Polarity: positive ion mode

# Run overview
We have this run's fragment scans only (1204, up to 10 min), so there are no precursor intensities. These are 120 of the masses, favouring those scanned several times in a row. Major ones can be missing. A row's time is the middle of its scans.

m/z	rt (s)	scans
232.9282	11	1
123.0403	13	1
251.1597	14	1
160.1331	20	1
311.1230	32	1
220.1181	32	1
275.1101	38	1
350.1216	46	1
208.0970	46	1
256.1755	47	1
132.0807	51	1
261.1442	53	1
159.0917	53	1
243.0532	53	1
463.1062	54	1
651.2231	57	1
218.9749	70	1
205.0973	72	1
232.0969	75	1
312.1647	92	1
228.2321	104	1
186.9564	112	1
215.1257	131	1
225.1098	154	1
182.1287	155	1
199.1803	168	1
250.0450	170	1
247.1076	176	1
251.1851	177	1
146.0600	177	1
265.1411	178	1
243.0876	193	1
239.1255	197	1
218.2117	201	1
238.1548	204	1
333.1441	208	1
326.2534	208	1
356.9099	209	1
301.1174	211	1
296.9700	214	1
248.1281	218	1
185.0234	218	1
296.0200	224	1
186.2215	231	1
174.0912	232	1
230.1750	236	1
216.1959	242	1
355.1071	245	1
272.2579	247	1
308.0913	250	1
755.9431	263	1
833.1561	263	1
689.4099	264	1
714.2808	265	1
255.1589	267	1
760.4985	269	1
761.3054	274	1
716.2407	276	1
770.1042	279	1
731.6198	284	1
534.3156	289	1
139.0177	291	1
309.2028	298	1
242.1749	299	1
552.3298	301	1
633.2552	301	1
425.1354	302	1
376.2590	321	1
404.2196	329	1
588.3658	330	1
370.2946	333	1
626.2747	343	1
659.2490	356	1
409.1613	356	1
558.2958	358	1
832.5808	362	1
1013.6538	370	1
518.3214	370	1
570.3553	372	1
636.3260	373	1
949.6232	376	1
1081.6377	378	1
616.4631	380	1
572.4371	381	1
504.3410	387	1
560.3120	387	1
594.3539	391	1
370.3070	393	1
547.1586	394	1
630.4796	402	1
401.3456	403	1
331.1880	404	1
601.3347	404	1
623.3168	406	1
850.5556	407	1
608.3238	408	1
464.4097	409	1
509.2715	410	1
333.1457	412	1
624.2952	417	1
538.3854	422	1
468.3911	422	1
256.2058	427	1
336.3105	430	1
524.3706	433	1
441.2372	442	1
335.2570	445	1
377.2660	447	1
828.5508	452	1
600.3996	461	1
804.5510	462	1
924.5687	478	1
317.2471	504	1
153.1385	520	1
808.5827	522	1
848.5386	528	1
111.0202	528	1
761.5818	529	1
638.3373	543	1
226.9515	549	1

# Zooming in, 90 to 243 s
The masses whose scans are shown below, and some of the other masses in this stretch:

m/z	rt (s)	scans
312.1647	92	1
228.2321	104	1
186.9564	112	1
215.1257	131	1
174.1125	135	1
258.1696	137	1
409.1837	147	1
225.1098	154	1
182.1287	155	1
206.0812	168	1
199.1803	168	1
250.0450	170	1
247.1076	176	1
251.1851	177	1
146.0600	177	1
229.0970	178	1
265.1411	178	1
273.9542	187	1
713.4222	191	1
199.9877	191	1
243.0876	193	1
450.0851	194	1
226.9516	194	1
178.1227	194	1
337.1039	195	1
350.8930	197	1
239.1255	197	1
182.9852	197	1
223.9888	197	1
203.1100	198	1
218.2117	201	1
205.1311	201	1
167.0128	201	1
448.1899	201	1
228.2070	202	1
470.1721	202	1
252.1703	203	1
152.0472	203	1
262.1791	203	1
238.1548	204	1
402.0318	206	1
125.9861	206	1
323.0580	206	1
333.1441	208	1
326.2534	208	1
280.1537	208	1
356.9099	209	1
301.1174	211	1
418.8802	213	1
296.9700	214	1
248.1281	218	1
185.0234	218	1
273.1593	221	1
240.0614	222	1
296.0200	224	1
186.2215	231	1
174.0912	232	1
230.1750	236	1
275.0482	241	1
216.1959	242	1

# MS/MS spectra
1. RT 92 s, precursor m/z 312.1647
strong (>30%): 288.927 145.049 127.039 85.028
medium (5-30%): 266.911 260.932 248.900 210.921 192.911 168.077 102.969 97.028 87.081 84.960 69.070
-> Likely formula C12H22O8 ([M+NH4]+, ion C12H26NO8+). Estimated probability 0.84.
Annotated peaks:
145.049 C6H9O4+
127.039 C6H7O3+
97.028 C5H5O2+
87.081 C5H11O+
85.028 C4H5O2+
69.070 C5H9+

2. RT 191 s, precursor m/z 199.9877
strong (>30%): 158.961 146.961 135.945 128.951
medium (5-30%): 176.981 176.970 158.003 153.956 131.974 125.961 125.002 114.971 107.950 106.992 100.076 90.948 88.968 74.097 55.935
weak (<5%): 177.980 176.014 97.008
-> Likely inorganic or metal-containing ion. Estimated probability 0.80.

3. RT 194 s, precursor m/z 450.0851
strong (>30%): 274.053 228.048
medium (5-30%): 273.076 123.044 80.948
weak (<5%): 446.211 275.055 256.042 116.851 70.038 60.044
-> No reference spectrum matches. Formula: undetermined. Losses from the precursor: C6H8O6 to 274.053. Low-mass fragments fit 123.044 C7H7O2+.

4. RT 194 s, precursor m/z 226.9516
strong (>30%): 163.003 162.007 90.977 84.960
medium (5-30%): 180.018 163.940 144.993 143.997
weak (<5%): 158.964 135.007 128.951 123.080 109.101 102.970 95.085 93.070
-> Likely salt cluster ion. Estimated probability 0.94.

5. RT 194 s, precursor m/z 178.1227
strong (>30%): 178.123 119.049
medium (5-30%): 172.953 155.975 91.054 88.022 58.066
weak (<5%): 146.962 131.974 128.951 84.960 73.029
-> Ion formula probably C11H16NO+. This spectrum alone may not be enough to confirm it. Estimated probability 0.80.
Annotated peaks:
178.123 C11H16NO+ (precursor)
119.049 C8H7O+
91.054 C7H7+
58.066 C3H8N+
Ranked candidates for C11H16NO [M]+:
(2-formylphenyl)methyl-trimethylazanium, C[N+](C)(C)Cc1ccccc1C=O 24%
(3-formylphenyl)methyl-trimethylazanium, C[N+](C)(C)Cc1cccc(C=O)c1 20%
trimethyl(phenacyl)azanium, C[N+](C)(C)CC(=O)c1ccccc1 7%
(4-formylphenyl)methyl-trimethylazanium, C[N+](C)(C)Cc1ccc(C=O)cc1 6%
other 43%

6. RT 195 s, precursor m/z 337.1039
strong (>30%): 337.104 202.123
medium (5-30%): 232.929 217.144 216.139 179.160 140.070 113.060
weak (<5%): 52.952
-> Ion formula C18H18NaO5+; adduct and structure open. Another ion of the same compound would help confirm this.

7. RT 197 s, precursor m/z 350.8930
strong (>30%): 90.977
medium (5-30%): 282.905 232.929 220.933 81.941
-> Likely inorganic or metal-containing ion. Estimated probability 0.80.

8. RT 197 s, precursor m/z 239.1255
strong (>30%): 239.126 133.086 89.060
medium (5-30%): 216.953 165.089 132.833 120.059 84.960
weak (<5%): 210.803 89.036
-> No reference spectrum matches. Candidate ion formulas, none certain: C11H20NaO4+ 0.09. Low-mass fragments fit 133.086 C6H13O3+, 89.060 C4H9O2+.

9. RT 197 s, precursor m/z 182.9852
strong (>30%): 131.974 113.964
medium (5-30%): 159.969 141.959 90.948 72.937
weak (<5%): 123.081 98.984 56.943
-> Likely inorganic or metal-containing ion. Estimated probability 0.80.

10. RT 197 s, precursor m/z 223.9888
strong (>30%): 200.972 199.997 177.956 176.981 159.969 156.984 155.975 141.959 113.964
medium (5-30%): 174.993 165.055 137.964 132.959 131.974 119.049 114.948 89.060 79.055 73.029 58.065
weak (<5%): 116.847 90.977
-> Likely inorganic or metal-containing ion. Estimated probability 0.80.

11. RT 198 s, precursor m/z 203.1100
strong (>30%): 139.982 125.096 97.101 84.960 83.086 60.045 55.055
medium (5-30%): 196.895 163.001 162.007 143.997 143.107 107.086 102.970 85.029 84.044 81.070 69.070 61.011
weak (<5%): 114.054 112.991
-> Ion formula C10H19O2S+; adduct and structure open. This scan alone may not settle the call. Estimated probability 0.96.
Annotated peaks:
143.107 C8H15O2+
125.096 C8H13O+
107.086 C8H11+
97.101 C7H13+
85.029 C4H5O2+
83.086 C6H11+
81.070 C6H9+
69.070 C5H9+
61.011 C2H5S+
55.055 C4H7+

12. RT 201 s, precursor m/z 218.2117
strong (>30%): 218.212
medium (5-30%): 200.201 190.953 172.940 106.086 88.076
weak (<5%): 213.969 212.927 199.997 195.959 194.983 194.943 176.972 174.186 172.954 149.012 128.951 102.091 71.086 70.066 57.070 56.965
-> Ion formula C12H28NO2+; adduct and structure open.

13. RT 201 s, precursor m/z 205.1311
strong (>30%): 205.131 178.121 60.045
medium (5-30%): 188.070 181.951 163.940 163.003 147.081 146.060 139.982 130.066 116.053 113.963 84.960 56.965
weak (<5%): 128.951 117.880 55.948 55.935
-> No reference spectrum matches. Formula: undetermined. Losses from the precursor: HCN to 178.121. Low-mass fragments fit 60.045 C2H6NO+.

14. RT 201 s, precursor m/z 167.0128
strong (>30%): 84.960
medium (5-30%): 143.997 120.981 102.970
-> Likely inorganic or metal-containing ion. Estimated probability 0.80.

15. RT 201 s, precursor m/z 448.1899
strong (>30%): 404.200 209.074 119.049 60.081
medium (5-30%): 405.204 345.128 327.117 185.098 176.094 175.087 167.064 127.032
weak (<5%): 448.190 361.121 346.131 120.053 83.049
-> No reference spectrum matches. Candidate ion formulas, none certain: C22H30N3O5S+ 0.76. If right, neutral C22H29N3O5S, [M+H]+. If C22H30N3O5S+: fragments: 404.200 C21H30N3O3S+, 345.128 C18H21N2O3S+, 327.117 C18H19N2O2S+, 209.074 C10H13N2OS+, 175.087 C10H11N2O+, 167.064 C8H11N2S+, 127.032 C5H7N2S+, 119.049 C8H7O+, 60.081 C3H10N+. Losses from the precursor: CO2 to 404.200.

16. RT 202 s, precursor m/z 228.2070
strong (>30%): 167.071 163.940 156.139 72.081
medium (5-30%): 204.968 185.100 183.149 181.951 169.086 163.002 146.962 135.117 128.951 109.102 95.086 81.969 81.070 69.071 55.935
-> Ion formula probably C12H26N3O+. This scan alone may not settle the call.

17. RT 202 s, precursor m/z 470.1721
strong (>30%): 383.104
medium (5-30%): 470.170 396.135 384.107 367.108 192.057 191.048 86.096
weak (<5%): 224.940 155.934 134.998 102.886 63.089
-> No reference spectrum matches. Candidate ion formulas, none certain: C22H29N3NaO5S+ 0.09. Low-mass fragments fit 86.096 C5H12N+.

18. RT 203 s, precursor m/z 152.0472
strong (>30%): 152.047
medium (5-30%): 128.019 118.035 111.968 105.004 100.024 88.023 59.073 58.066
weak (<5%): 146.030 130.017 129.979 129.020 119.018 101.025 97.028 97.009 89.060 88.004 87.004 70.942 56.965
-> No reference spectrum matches. Formula: undetermined. Low-mass fragments fit 97.028 C5H5O2+, 89.060 C4H9O2+, 58.066 C3H8N+.

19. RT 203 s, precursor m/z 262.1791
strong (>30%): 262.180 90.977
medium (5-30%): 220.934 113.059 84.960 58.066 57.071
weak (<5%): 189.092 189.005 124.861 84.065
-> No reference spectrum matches. Formula: undetermined. Low-mass fragments fit 113.059 C6H9O2+, 58.066 C3H8N+.

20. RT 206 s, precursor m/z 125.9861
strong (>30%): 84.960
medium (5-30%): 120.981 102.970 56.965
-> Likely calcium adduct ion: CaC3H4NO2+. Estimated probability 0.65.

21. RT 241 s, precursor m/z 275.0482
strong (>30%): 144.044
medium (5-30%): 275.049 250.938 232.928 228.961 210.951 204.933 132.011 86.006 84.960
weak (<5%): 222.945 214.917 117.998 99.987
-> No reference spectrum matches. Candidate ion formulas, none certain: C13H11N2O3S+ 0.23.

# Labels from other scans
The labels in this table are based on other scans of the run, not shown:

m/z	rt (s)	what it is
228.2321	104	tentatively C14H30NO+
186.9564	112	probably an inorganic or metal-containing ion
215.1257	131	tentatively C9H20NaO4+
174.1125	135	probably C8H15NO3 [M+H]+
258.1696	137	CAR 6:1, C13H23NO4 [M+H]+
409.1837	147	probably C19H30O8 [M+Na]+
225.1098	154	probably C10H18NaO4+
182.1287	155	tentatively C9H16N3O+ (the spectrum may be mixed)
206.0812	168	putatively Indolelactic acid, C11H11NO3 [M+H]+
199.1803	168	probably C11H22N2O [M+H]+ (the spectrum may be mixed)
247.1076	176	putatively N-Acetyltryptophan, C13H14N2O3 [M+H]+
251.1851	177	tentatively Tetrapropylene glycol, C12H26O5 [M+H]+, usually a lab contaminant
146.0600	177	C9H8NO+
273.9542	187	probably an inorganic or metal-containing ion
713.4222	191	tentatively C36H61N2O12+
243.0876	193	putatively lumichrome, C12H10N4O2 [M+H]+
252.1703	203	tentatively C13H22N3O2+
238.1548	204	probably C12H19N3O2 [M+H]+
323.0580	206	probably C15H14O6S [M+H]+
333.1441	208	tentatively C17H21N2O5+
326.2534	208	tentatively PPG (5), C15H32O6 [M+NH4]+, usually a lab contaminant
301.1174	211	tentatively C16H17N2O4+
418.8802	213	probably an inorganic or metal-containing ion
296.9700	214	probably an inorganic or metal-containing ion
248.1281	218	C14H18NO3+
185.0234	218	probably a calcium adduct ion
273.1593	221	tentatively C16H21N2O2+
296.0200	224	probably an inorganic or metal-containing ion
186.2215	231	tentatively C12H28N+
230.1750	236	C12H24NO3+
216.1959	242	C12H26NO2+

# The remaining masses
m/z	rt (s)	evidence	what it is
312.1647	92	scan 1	probably C12H22O8 [M+NH4]+
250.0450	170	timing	probably [M+2Na-H]+ of the molecule that gives 206.0812 (putatively Indolelactic acid)
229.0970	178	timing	probably [M+H-H2O]+ of the molecule that gives 247.1076 (putatively N-Acetyltryptophan)
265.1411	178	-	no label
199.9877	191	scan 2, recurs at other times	probably an inorganic or metal-containing ion (perhaps background, or a peak's tail)
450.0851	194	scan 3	no label
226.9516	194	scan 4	probably a salt cluster ion
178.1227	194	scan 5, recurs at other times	tentatively C11H16NO+ (perhaps background, or a peak's tail)
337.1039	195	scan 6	probably C18H18NaO5+
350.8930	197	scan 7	probably an inorganic or metal-containing ion
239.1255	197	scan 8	no label
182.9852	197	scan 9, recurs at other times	probably an inorganic or metal-containing ion (perhaps background, or a peak's tail)
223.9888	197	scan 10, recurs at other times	probably an inorganic or metal-containing ion (perhaps background, or a peak's tail)
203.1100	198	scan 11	probably C10H19O2S+
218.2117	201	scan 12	probably C12H28NO2+
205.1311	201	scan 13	no label
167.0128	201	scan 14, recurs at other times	probably an inorganic or metal-containing ion (perhaps background, or a peak's tail)
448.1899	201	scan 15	no label
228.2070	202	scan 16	tentatively C12H26N3O+
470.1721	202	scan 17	no label
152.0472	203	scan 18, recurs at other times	no label (perhaps background, or a peak's tail)
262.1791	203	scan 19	no label
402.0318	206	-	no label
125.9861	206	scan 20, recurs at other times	probably a calcium adduct ion (perhaps background, or a peak's tail)
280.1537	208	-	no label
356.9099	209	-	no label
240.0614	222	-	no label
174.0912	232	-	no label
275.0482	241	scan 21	no label

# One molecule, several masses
- At 168 s, 2 masses probably come from one molecule, putatively Indolelactic acid (C11H11NO3): 206.0812 [M+H]+ and 250.0450 [M+2Na-H]+.
- At 176 s, 2 masses probably come from one molecule, putatively N-Acetyltryptophan (C13H14N2O3): 247.1076 [M+H]+ and 229.0970 [M+H-H2O]+.